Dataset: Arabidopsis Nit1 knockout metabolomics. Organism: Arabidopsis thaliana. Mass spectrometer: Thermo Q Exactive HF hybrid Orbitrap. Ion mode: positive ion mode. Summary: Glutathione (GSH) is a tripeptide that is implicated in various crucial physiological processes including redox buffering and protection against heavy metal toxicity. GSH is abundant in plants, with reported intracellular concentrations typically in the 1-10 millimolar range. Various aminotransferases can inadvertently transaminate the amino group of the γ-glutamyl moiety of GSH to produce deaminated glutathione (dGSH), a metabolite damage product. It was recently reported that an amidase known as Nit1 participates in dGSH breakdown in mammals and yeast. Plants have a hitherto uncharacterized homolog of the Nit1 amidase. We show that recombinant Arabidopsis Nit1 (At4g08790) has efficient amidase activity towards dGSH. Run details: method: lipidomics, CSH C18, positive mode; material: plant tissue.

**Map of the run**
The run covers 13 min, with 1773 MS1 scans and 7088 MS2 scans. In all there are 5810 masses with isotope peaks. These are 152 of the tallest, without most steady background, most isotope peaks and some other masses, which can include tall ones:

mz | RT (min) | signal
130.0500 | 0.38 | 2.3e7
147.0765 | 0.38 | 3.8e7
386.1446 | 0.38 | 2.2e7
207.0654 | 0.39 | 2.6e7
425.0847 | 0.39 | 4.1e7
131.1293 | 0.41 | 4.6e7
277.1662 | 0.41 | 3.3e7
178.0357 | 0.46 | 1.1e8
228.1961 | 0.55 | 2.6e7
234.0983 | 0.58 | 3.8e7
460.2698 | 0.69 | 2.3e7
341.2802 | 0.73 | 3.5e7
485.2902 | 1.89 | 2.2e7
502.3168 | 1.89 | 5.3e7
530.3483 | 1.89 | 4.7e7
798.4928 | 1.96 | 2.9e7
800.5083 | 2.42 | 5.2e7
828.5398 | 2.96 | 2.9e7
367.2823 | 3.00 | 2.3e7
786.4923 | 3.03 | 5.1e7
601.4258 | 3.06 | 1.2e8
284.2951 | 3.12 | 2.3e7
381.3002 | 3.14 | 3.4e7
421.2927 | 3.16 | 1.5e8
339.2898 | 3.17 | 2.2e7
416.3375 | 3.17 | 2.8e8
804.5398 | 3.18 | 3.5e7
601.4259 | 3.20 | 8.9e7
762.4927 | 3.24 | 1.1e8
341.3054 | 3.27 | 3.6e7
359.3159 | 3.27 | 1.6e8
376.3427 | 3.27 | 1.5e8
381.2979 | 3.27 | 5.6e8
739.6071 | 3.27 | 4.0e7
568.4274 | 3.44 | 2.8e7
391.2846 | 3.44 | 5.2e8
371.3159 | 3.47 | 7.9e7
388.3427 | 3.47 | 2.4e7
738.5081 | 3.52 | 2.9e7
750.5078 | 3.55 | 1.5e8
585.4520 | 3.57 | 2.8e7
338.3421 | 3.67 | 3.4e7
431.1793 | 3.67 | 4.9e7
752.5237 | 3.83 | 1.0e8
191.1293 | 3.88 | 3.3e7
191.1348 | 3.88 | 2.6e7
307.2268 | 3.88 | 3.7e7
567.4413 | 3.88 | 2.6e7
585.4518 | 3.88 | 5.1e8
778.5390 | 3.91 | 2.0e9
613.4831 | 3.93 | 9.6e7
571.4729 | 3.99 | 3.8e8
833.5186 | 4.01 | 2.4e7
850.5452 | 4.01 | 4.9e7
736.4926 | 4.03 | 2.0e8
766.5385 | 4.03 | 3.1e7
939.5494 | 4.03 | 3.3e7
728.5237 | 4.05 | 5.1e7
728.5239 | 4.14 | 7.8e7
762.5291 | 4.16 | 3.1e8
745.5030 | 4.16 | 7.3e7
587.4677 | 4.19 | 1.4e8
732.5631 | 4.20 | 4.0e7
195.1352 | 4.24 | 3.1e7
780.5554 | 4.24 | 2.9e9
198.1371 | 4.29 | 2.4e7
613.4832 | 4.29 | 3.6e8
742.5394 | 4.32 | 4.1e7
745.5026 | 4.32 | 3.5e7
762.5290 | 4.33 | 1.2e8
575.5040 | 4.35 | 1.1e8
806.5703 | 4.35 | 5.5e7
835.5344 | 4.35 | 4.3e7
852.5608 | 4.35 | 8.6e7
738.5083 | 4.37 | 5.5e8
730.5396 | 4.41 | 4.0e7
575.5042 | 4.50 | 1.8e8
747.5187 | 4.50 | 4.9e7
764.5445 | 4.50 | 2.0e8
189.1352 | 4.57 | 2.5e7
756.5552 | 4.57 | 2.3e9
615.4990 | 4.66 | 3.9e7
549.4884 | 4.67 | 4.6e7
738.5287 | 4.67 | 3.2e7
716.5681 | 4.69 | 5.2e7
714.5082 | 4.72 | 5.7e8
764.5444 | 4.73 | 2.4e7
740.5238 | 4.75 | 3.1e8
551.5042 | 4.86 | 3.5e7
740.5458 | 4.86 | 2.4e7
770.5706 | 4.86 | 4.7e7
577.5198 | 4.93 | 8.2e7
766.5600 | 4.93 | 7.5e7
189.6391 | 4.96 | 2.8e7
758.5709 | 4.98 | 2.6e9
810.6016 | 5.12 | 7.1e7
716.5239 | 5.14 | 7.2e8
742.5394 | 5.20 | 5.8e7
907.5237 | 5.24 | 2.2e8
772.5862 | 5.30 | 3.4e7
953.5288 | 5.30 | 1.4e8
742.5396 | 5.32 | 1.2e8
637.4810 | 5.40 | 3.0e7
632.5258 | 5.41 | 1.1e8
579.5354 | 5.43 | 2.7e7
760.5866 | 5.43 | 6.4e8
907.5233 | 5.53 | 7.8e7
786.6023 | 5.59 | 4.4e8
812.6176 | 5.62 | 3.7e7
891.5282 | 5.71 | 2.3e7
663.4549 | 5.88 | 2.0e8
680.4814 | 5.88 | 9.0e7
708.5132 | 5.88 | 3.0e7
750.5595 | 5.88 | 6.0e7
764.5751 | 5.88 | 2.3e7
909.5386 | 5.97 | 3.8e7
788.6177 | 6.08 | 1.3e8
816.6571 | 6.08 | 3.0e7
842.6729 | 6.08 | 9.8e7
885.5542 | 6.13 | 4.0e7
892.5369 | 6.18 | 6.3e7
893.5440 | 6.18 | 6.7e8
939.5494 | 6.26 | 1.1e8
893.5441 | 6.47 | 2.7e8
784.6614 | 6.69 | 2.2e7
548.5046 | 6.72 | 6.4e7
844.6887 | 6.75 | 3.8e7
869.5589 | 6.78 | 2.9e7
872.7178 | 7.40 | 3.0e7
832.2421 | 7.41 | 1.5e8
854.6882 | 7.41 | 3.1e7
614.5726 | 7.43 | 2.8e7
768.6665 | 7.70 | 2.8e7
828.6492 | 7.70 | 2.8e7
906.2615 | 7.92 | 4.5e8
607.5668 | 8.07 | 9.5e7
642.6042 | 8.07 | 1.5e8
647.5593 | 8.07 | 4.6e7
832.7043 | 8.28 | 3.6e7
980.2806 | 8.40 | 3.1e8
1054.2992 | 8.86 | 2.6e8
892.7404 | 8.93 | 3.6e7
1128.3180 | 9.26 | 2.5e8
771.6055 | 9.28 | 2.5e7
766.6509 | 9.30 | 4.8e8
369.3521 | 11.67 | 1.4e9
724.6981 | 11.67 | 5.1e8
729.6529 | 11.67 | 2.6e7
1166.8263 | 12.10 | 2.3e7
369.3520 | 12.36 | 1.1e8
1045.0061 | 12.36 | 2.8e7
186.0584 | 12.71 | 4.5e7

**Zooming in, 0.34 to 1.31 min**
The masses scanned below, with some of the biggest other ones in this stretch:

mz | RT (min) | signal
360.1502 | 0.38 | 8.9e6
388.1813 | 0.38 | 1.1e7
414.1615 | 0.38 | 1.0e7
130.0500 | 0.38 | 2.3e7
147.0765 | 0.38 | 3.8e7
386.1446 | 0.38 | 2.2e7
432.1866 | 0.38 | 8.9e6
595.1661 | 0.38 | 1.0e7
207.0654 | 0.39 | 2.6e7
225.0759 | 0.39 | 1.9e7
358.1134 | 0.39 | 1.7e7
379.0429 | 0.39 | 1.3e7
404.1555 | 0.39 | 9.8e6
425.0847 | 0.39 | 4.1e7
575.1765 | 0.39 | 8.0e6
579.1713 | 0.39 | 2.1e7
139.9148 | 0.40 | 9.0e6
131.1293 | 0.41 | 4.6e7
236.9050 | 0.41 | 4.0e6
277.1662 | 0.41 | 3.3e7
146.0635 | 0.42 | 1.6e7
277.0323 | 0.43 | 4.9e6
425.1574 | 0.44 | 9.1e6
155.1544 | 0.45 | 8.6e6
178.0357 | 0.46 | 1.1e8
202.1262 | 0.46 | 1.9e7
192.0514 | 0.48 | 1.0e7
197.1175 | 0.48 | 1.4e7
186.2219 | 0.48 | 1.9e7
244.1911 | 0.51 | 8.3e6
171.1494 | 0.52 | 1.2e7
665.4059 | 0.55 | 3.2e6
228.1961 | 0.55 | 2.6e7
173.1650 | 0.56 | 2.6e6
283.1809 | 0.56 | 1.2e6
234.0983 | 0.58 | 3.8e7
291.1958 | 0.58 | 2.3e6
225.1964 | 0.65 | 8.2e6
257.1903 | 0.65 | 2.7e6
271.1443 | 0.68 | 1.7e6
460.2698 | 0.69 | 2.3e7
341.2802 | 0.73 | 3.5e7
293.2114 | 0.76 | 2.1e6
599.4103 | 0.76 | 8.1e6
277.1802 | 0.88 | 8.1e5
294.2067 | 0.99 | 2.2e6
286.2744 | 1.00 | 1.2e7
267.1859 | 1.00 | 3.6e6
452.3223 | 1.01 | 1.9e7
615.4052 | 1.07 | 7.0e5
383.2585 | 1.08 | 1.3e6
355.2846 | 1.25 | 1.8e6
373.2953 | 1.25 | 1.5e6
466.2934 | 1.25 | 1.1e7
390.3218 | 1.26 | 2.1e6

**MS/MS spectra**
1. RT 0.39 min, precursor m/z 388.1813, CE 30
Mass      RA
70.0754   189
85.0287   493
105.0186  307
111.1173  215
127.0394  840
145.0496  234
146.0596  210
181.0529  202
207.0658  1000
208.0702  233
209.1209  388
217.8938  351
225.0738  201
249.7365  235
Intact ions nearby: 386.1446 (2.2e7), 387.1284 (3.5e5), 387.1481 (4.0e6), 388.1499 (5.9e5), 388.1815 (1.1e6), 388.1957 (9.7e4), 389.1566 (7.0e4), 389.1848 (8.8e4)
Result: Fragments with one fitting formula: 145.0496 C6H9O4+, 127.0394 C6H7O3+, 111.1173 C8H15+, 105.0186 C3H5O4+, 85.0287 C4H5O2+. No formula scored well. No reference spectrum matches.

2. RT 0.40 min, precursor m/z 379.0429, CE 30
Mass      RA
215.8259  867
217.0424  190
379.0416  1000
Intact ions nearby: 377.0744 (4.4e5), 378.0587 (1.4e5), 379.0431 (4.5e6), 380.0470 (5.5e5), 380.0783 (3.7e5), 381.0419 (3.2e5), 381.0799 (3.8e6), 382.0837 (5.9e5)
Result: Ion formula C15H16KO9+; adduct and structure open. Another ion of the same compound would help confirm this.

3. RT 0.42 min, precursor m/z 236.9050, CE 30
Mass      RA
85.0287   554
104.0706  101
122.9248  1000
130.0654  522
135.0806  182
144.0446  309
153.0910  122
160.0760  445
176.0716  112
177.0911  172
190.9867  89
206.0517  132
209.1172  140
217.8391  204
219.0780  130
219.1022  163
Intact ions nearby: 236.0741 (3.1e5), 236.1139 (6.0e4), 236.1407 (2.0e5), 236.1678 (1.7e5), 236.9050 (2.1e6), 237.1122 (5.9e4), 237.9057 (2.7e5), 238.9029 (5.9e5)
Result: No formula scored well. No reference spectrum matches.

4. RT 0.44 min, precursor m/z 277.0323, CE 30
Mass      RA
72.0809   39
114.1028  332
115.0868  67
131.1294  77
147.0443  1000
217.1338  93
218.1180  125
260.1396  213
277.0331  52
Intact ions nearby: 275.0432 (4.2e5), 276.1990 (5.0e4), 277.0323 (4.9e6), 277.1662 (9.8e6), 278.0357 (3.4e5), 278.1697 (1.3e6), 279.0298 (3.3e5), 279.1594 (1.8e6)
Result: No formula scored well. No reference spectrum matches. The spectrum may be mixed.

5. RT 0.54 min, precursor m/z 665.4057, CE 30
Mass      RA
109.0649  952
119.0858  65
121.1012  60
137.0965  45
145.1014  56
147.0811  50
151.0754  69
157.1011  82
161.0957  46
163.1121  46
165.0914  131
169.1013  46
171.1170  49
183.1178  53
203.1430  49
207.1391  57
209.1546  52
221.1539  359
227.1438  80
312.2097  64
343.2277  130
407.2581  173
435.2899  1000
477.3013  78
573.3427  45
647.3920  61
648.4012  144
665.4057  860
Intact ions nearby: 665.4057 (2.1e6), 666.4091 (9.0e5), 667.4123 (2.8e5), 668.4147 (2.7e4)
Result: Tentative composition C40H57O8+.
Peaks: m/z 109.0649 C7H9O+; m/z 119.0858 C9H11+; m/z 121.1012 C9H13+; m/z 137.0965 C9H13O+; m/z 145.1014 C11H13+; m/z 147.0811 C10H11O+; m/z 151.0754 C9H11O2+; m/z 157.1011 C12H13+; m/z 161.0957 C11H13O+; m/z 163.1121 C11H15O+; m/z 165.0914 C10H13O2+; m/z 169.1013 C13H13+; m/z 171.1170 C13H15+; m/z 183.1178 C14H15+; m/z 203.1430 C14H19O+; m/z 207.1391 C13H19O2+; m/z 209.1546 C13H21O2+; m/z 221.1539 C14H21O2+; m/z 227.1438 C16H19O+; m/z 343.2277 C22H31O3+; m/z 407.2581 C27H35O3+; m/z 435.2899 C29H39O3+; m/z 477.3013 C31H41O4+ (loss of C9H16O4); m/z 573.3427 C33H49O8+ (loss of C7H8); m/z 648.4012 C40H56O7+•; m/z 665.4057 C40H57O8+ precursor

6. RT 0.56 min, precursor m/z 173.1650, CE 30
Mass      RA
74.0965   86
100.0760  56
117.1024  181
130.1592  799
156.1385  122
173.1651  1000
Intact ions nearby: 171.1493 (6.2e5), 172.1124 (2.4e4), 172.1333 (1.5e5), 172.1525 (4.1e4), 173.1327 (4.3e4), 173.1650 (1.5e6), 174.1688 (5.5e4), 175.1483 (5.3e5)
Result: C9H21N2O+; most likely C9H20N2O as [M+H]+. No structure assigned. Class: Organic carbonic acids and derivatives.
Peaks: m/z 74.0965 C4H12N+ (loss of C5H9NO); m/z 100.0760 C5H10NO+ (loss of C4H11N); m/z 117.1024 C5H13N2O+ (loss of C4H8); m/z 130.1592 C8H20N+ (loss of HNCO); m/z 156.1385 C9H18NO+ (loss of NH3); m/z 173.1651 C9H21N2O+ precursor
Possible structures for C9H20N2O [M+H]+ (probability): 1,1-dibutylurea, CCCCN(CCCC)C(N)=O (0.46); not listed (0.54)

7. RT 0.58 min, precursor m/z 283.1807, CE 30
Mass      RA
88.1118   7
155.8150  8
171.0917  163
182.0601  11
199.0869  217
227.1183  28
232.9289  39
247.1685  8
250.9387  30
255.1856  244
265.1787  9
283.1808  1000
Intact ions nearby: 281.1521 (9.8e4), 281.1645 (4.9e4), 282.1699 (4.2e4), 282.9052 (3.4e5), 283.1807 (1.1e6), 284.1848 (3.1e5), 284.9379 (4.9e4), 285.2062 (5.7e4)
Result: Tentative composition C18H23N2O+.
Peaks: m/z 171.0917 C11H11N2+ (loss of C7H12O); m/z 182.0601 C12H8NO+ (loss of C6H15N); m/z 199.0869 C12H11N2O+ (loss of C6H12); m/z 227.1183 C14H15N2O+ (loss of C4H8); m/z 255.1856 C17H23N2+ (loss of CO); m/z 283.1808 C18H23N2O+ precursor
Possible structures for C18H22N2O [M+H]+ (probability): 1-cyclohexyl-2-(5H-imidazo[5,1-a]isoindol-5-yl)ethanol, OC(CC1c2ccccc2-c2cncn21)C1CCCCC1 (0.08); (4-aminoquinolin-2-yl)-(4-ethylcyclohexyl)methanone, CCC1CCC(C(=O)c2cc(N)c3ccccc3n2)CC1 (0.04); not listed (0.88)

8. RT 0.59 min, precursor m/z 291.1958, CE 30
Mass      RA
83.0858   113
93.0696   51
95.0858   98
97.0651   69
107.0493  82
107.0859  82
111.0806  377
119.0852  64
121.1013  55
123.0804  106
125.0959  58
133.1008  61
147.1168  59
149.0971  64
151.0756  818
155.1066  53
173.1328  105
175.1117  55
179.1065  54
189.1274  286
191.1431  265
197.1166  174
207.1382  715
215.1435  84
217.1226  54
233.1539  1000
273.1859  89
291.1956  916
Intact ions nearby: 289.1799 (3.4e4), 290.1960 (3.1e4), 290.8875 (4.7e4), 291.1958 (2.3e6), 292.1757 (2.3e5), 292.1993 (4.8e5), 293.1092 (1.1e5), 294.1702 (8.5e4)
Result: Ion formula C18H27O3+; adduct and structure open.
Peaks: m/z 83.0858 C6H11+; m/z 93.0696 C7H9+ (loss of C11H18O3); m/z 95.0858 C7H11+ (loss of C11H16O3); m/z 97.0651 C6H9O+ (loss of C12H18O2); m/z 107.0493 C7H7O+ (loss of C11H20O2); m/z 107.0859 C8H11+ (loss of C10H16O3); m/z 111.0806 C7H11O+ (loss of C11H16O2); m/z 119.0852 C9H11+ (loss of C9H16O3); m/z 121.1013 C9H13+ (loss of C9H14O3); m/z 123.0804 C8H11O+ (loss of C10H16O2); m/z 125.0959 C8H13O+ (loss of C10H14O2); m/z 133.1008 C10H13+ (loss of C8H14O3); m/z 147.1168 C11H15+ (loss of C7H12O3); m/z 149.0971 C10H13O+ (loss of C8H14O2); m/z 151.0756 C9H11O2+ (loss of C9H16O); m/z 155.1066 C9H15O2+ (loss of C9H12O); m/z 173.1328 C13H17+ (loss of C5H10O3); m/z 175.1117 C12H15O+ (loss of C6H12O2); m/z 179.1065 C11H15O2+ (loss of C7H12O); m/z 189.1274 C13H17O+ (loss of C5H10O2); m/z 191.1431 C13H19O+ (loss of C5H8O2); m/z 197.1166 C11H17O3+ (loss of C7H10); m/z 207.1382 C13H19O2+ (loss of C5H8O); m/z 215.1435 C15H19O+ (loss of C3H8O2); m/z 217.1226 C14H17O2+ (loss of C4H10O); m/z 233.1539 C15H21O2+ (loss of C3H6O); m/z 273.1859 C18H25O2+ (loss of H2O); m/z 291.1956 C18H27O3+ precursor

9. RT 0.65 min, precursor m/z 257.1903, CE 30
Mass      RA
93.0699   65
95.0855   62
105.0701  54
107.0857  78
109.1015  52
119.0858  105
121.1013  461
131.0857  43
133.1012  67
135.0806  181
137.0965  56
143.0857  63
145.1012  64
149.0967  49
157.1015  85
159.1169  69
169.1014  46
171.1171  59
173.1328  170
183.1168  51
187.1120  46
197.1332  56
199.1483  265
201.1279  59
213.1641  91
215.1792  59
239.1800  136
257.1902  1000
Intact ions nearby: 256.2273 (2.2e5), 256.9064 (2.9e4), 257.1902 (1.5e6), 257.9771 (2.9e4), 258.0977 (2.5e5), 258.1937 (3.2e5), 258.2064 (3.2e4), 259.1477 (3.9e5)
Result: Ion formula C18H25O+; adduct and structure open. Class: Prenol lipids.
Peaks: m/z 93.0699 C7H9+ (loss of C11H16O); m/z 95.0855 C7H11+ (loss of C11H14O); m/z 105.0701 C8H9+ (loss of C10H16O); m/z 107.0857 C8H11+ (loss of C10H14O); m/z 109.1015 C8H13+ (loss of C10H12O); m/z 119.0858 C9H11+ (loss of C9H14O); m/z 121.1013 C9H13+ (loss of C9H12O); m/z 131.0857 C10H11+ (loss of C8H14O); m/z 133.1012 C10H13+ (loss of C8H12O); m/z 135.0806 C9H11O+ (loss of C9H14); m/z 137.0965 C9H13O+ (loss of C9H12); m/z 143.0857 C11H11+ (loss of C7H14O); m/z 145.1012 C11H13+ (loss of C7H12O); m/z 149.0967 C10H13O+ (loss of C8H12); m/z 157.1015 C12H13+ (loss of C6H12O); m/z 159.1169 C12H15+ (loss of C6H10O); m/z 169.1014 C13H13+ (loss of C5H12O); m/z 171.1171 C13H15+ (loss of C5H10O); m/z 173.1328 C13H17+ (loss of C5H8O); m/z 183.1168 C14H15+ (loss of C4H10O); m/z 187.1120 C13H15O+ (loss of C5H10); m/z 197.1332 C15H17+ (loss of C3H8O); m/z 199.1483 C15H19+ (loss of C3H6O); m/z 201.1279 C14H17O+ (loss of C4H8); m/z 213.1641 C16H21+ (loss of C2H4O); m/z 215.1792 C16H23+ (loss of C2H2O); m/z 239.1800 C18H23+ (loss of H2O); m/z 257.1902 C18H25O+ precursor

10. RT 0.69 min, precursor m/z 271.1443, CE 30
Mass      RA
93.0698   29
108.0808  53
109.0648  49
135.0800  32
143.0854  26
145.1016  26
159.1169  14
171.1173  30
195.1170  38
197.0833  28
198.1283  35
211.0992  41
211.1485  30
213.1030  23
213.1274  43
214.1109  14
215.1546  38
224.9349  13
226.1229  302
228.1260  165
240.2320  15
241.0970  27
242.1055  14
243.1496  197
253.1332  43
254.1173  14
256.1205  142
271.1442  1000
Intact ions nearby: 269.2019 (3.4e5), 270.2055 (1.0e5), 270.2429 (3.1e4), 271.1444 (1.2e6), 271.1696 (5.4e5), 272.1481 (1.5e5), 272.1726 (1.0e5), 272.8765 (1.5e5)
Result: C16H19N2O2+; most likely C16H18N2O2 as [M+H]+. No structure assigned.
Peaks: m/z 93.0698 C7H9+ (loss of C9H10N2O2); m/z 108.0808 C7H10N+ (loss of C9H9NO2); m/z 109.0648 C7H9O+ (loss of C9H10N2O); m/z 135.0800 C9H11O+ (loss of C7H8N2O); m/z 143.0854 C11H11+ (loss of C5H8N2O2); m/z 145.1016 C11H13+ (loss of C5H6N2O2); m/z 159.1169 C12H15+ (loss of C4H4N2O2); m/z 171.1173 C13H15+ (loss of C3H4N2O2); m/z 195.1170 C15H15+ (loss of CH4N2O2); m/z 198.1283 C14H16N+ (loss of C2H3NO2); m/z 211.0992 C14H13NO+•; m/z 213.1030 C13H13N2O+ (loss of C3H6O); m/z 213.1274 C15H17O+ (loss of CH2N2O); m/z 215.1546 C14H19N2+ (loss of C2O2); m/z 226.1229 C15H16NO+ (loss of CH3NO); m/z 228.1260 C14H16N2O+•; m/z 241.0970 C14H13N2O2+ (loss of C2H6); m/z 243.1496 C15H19N2O+ (loss of CO); m/z 253.1332 C16H17N2O+ (loss of H2O); m/z 254.1173 C16H16NO2+ (loss of NH3); m/z 256.1205 C15H16N2O2+•; m/z 271.1442 C16H19N2O2+ precursor

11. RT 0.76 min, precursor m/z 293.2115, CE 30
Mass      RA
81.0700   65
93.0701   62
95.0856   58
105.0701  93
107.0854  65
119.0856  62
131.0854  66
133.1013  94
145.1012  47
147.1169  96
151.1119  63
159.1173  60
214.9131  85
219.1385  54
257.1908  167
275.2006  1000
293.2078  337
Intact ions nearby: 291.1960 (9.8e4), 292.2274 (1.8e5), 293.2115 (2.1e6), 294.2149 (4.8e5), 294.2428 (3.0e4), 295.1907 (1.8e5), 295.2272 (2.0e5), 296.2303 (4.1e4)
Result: C18H29O3+; most likely C18H28O3 as [M+H]+. No structure assigned.
Peaks: m/z 81.0700 C6H9+; m/z 93.0701 C7H9+; m/z 95.0856 C7H11+ (loss of C11H18O3); m/z 105.0701 C8H9+ (loss of C10H20O3); m/z 107.0854 C8H11+ (loss of C10H18O3); m/z 119.0856 C9H11+ (loss of C9H18O3); m/z 131.0854 C10H11+ (loss of C8H18O3); m/z 133.1013 C10H13+ (loss of C8H16O3); m/z 145.1012 C11H13+ (loss of C7H16O3); m/z 147.1169 C11H15+ (loss of C7H14O3); m/z 151.1119 C10H15O+ (loss of C8H14O2); m/z 159.1173 C12H15+ (loss of C6H14O3); m/z 219.1385 C14H19O2+ (loss of C4H10O); m/z 257.1908 C18H25O+ (loss of 2 H2O); m/z 275.2006 C18H27O2+ (loss of H2O)
Possible structures for C18H28O3 [M+H]+ (probability): 10-OPDA, CCC=CCC1C=CC(=O)C1CCCCCCCC(=O)O (0.11); 8-[3-oxo-2-[(E)-pent-2-enyl]cyclopenten-1-yl]octanoic acid, CCC=CCC1=C(CCCCCCCC(=O)O)CCC1=O (0.11); not listed (0.78)

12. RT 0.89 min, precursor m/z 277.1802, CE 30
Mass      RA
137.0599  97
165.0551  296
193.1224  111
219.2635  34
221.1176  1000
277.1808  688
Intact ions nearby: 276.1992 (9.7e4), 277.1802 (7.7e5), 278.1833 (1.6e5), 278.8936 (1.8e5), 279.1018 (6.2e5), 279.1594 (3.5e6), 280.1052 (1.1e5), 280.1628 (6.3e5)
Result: Ion formula C17H25O3+; adduct and structure open.
Peaks: m/z 137.0599 C8H9O2+ (loss of C9H16O); m/z 165.0551 C9H9O3+ (loss of C8H16); m/z 193.1224 C12H17O2+ (loss of C5H8O); m/z 221.1176 C13H17O3+ (loss of C4H8); m/z 277.1808 C17H25O3+ precursor

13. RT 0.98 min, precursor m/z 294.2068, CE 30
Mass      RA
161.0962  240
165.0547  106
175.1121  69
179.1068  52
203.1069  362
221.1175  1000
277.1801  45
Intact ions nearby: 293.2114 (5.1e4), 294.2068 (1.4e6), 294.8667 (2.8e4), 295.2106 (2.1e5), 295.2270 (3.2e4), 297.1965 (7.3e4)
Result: Ion formula C17H28NO3+; adduct and structure open. Class: Benzene and substituted derivatives.
Peaks: m/z 161.0962 C11H13O+ (loss of C6H15NO2); m/z 165.0547 C9H9O3+ (loss of C8H19N); m/z 175.1121 C12H15O+ (loss of C5H13NO2); m/z 179.1068 C11H15O2+ (loss of C6H13NO); m/z 221.1175 C13H17O3+ (loss of C4H11N); m/z 277.1801 C17H25O3+ (loss of NH3)

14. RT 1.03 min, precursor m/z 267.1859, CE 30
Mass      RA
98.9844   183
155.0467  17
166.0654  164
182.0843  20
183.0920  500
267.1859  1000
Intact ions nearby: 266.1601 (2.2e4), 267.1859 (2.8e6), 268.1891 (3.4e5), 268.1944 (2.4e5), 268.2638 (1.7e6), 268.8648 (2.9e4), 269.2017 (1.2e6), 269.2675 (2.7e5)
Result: C18H23N2+; most likely C18H22N2 as [M+H]+. No structure assigned.
Peaks: m/z 166.0654 C12H8N+ (loss of C6H15N); m/z 183.0920 C12H11N2+ (loss of C6H12); m/z 267.1859 C18H23N2+ precursor

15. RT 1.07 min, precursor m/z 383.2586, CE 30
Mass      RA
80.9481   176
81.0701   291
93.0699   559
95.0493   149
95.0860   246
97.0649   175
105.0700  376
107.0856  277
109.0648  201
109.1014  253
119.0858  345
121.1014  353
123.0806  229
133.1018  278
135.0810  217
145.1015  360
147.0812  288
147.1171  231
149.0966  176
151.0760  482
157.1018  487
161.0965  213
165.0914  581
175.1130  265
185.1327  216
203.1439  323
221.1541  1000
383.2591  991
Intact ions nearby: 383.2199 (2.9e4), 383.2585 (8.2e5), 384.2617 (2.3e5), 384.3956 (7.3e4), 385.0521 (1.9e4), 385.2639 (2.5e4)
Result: Ion formula C25H35O3+; adduct and structure open.
Peaks: m/z 81.0701 C6H9+; m/z 93.0699 C7H9+; m/z 95.0493 C6H7O+; m/z 95.0860 C7H11+; m/z 97.0649 C6H9O+; m/z 105.0700 C8H9+; m/z 107.0856 C8H11+; m/z 109.0648 C7H9O+; m/z 109.1014 C8H13+; m/z 119.0858 C9H11+; m/z 121.1014 C9H13+; m/z 123.0806 C8H11O+; m/z 133.1018 C10H13+; m/z 135.0810 C9H11O+; m/z 145.1015 C11H13+; m/z 147.0812 C10H11O+; m/z 147.1171 C11H15+; m/z 149.0966 C10H13O+; m/z 151.0760 C9H11O2+; m/z 157.1018 C12H13+; m/z 161.0965 C11H13O+; m/z 165.0914 C10H13O2+; m/z 185.1327 C14H17+ (loss of C11H18O3); m/z 203.1439 C14H19O+ (loss of C11H16O2); m/z 221.1541 C14H21O2+ (loss of C11H14O); m/z 383.2591 C25H35O3+ precursor

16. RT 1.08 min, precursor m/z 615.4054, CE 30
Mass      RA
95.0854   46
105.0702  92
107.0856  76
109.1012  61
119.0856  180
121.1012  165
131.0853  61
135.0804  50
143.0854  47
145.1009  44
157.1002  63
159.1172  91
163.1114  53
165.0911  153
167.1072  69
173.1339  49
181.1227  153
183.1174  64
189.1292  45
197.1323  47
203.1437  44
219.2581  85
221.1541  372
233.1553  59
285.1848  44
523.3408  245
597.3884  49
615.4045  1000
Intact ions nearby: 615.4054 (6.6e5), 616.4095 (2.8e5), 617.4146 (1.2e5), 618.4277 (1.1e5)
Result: Tentative composition C40H55O5+.
Peaks: m/z 95.0854 C7H11+; m/z 105.0702 C8H9+; m/z 107.0856 C8H11+; m/z 109.1012 C8H13+; m/z 119.0856 C9H11+; m/z 121.1012 C9H13+; m/z 131.0853 C10H11+; m/z 135.0804 C9H11O+; m/z 143.0854 C11H11+; m/z 145.1009 C11H13+; m/z 159.1172 C12H15+; m/z 163.1114 C11H15O+; m/z 165.0911 C10H13O2+; m/z 167.1072 C10H15O2+; m/z 181.1227 C11H17O2+; m/z 183.1174 C14H15+; m/z 197.1323 C15H17+; m/z 203.1437 C14H19O+; m/z 221.1541 C14H21O2+; m/z 285.1848 C19H25O2+; m/z 615.4045 C40H55O5+ precursor

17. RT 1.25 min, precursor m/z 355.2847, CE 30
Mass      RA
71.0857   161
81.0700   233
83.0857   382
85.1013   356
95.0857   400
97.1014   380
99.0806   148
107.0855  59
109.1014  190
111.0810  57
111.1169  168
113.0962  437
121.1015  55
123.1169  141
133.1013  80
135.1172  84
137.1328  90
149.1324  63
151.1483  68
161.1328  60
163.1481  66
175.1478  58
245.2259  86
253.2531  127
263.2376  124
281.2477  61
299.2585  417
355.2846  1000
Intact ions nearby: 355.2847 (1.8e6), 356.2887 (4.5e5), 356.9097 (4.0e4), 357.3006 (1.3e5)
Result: Ion formula C21H39O4+; adduct and structure open.
Peaks: m/z 71.0857 C5H11+; m/z 81.0700 C6H9+; m/z 83.0857 C6H11+; m/z 85.1013 C6H13+; m/z 95.0857 C7H11+; m/z 97.1014 C7H13+; m/z 99.0806 C6H11O+; m/z 107.0855 C8H11+; m/z 109.1014 C8H13+; m/z 111.0810 C7H11O+; m/z 111.1169 C8H15+; m/z 113.0962 C7H13O+; m/z 121.1015 C9H13+; m/z 123.1169 C9H15+; m/z 133.1013 C10H13+; m/z 135.1172 C10H15+; m/z 137.1328 C10H17+; m/z 149.1324 C11H17+; m/z 151.1483 C11H19+; m/z 161.1328 C12H17+; m/z 163.1481 C12H19+ (loss of C9H20O4); m/z 175.1478 C13H19+; m/z 245.2259 C18H29+; m/z 253.2531 C17H33O+ (loss of C4H6O3); m/z 263.2376 C18H31O+ (loss of C3H8O3); m/z 281.2477 C18H33O2+ (loss of C3H6O2); m/z 299.2585 C18H35O3+ (loss of C3H4O); m/z 355.2846 C21H39O4+ precursor

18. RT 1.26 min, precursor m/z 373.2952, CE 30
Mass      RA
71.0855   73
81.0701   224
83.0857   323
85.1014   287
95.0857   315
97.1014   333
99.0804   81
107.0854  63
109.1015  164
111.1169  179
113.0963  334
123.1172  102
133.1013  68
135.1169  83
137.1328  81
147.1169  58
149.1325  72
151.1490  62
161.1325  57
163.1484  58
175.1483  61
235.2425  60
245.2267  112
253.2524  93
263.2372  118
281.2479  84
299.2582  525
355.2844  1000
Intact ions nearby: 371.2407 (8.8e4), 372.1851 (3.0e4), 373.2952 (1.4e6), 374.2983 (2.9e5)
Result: Ion formula C21H41O5+; adduct and structure open.
Peaks: m/z 71.0855 C5H11+; m/z 81.0701 C6H9+; m/z 83.0857 C6H11+; m/z 85.1014 C6H13+; m/z 95.0857 C7H11+; m/z 97.1014 C7H13+; m/z 99.0804 C6H11O+; m/z 107.0854 C8H11+; m/z 109.1015 C8H13+; m/z 111.1169 C8H15+; m/z 113.0963 C7H13O+; m/z 123.1172 C9H15+; m/z 133.1013 C10H13+; m/z 135.1169 C10H15+; m/z 137.1328 C10H17+; m/z 147.1169 C11H15+; m/z 149.1325 C11H17+; m/z 151.1490 C11H19+; m/z 161.1325 C12H17+; m/z 163.1484 C12H19+; m/z 175.1483 C13H19+; m/z 235.2425 C17H31+ (loss of C4H10O5); m/z 245.2267 C18H29+; m/z 253.2524 C17H33O+ (loss of C4H8O4); m/z 263.2372 C18H31O+; m/z 281.2479 C18H33O2+ (loss of C3H8O3); m/z 299.2582 C18H35O3+ (loss of C3H6O2); m/z 355.2844 C21H39O4+ (loss of H2O)

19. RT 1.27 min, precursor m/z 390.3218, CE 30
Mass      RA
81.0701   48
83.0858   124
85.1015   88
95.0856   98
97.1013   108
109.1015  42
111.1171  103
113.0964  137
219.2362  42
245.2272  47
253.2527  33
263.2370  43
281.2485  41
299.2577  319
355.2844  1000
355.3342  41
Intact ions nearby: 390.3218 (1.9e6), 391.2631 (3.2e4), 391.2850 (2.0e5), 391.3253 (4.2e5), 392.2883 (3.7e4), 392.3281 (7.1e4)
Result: Comes out with scan 18, and the two masses fit one molecule, C21H40O5, as [M+H]+ there and [M+NH4]+ here. Likely the lipid MG 18:1;O (C21H40O5, [M+NH4]+).
Peaks: m/z 81.0701 C6H9+; m/z 83.0858 C6H11+; m/z 85.1015 C6H13+; m/z 95.0856 C7H11+; m/z 97.1013 C7H13+; m/z 109.1015 C8H13+; m/z 111.1171 C8H15+; m/z 113.0964 C7H13O+; m/z 245.2272 C18H29+; m/z 263.2370 C18H31O+; m/z 281.2485 C18H33O2+; m/z 299.2577 C18H35O3+ (loss of C3H9NO2); m/z 355.2844 C21H39O4+ (loss of H2O + NH3)

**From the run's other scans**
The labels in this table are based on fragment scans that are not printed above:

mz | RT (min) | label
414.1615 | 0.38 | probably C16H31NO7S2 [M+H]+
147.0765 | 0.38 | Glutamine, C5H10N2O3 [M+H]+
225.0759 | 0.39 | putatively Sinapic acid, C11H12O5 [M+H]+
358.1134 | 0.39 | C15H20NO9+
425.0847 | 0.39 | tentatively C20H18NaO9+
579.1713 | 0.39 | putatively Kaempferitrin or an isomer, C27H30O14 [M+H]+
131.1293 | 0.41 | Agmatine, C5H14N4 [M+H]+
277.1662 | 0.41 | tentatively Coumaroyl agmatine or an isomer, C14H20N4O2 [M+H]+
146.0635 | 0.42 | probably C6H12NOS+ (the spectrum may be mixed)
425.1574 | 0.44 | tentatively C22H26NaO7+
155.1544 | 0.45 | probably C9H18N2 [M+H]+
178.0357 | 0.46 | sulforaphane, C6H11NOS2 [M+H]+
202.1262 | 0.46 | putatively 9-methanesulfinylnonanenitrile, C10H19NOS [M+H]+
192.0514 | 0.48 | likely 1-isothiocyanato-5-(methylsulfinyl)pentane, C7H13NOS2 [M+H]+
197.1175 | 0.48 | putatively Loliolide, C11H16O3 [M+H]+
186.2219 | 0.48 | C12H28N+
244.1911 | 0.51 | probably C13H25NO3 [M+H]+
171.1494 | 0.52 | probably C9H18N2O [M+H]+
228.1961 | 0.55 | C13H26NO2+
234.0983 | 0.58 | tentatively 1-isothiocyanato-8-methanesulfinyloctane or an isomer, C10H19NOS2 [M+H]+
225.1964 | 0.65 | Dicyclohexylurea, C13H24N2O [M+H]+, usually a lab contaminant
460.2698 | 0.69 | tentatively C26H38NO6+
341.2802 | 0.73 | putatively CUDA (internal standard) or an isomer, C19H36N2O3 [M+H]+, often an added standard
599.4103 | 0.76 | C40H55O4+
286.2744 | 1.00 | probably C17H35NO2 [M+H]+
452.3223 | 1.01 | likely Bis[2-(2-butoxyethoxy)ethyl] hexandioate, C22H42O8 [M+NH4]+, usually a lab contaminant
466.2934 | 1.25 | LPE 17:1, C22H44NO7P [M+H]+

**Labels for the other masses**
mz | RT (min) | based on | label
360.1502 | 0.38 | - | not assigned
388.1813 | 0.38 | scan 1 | not assigned
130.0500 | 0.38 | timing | probably [M+H-NH3]+ of the molecule that gives 147.0765 (Glutamine)
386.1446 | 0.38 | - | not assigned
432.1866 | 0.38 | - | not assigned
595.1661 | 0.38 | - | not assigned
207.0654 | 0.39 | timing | probably [M+H-H2O]+ of the molecule that gives 225.0759 (putatively Sinapic acid)
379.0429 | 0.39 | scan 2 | probably C15H16KO9+
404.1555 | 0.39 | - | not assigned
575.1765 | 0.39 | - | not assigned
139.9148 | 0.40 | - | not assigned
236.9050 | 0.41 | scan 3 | not assigned
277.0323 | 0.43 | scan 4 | not assigned
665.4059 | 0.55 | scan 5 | tentatively C40H57O8+
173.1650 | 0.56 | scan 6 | probably C9H20N2O [M+H]+
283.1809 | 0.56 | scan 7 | tentatively C18H23N2O+
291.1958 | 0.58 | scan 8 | C18H27O3+
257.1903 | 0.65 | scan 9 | C18H25O+
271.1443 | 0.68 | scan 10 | probably C16H18N2O2 [M+H]+
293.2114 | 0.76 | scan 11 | probably C18H28O3 [M+H]+
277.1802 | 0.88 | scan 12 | C17H25O3+
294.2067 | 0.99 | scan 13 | C17H28NO3+
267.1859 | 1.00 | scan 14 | probably C18H22N2 [M+H]+
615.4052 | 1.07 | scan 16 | tentatively C40H55O5+
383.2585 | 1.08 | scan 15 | C25H35O3+
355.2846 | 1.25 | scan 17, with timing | probably [M+H-H2O]+ of the molecule that gives 390.3218 (likely MG 18:1;O)
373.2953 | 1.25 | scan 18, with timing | probably [M+H]+ of the molecule that gives 390.3218 (likely MG 18:1;O)
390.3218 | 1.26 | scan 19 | likely MG 18:1;O, C21H40O5 [M+NH4]+

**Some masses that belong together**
- At 0.38 min, 2 masses probably come from one molecule, Glutamine (C5H10N2O3): 147.0765 [M+H]+ and 130.0500 [M+H-NH3]+.
- At 0.39 min, 2 masses probably come from one molecule, putatively Sinapic acid (C11H12O5): 225.0759 [M+H]+ and 207.0654 [M+H-H2O]+.
- At 1.26 min, 3 masses probably come from one molecule, likely MG 18:1;O (C21H40O5): 390.3218 [M+NH4]+, 373.2953 [M+H]+ and 355.2846 [M+H-H2O]+.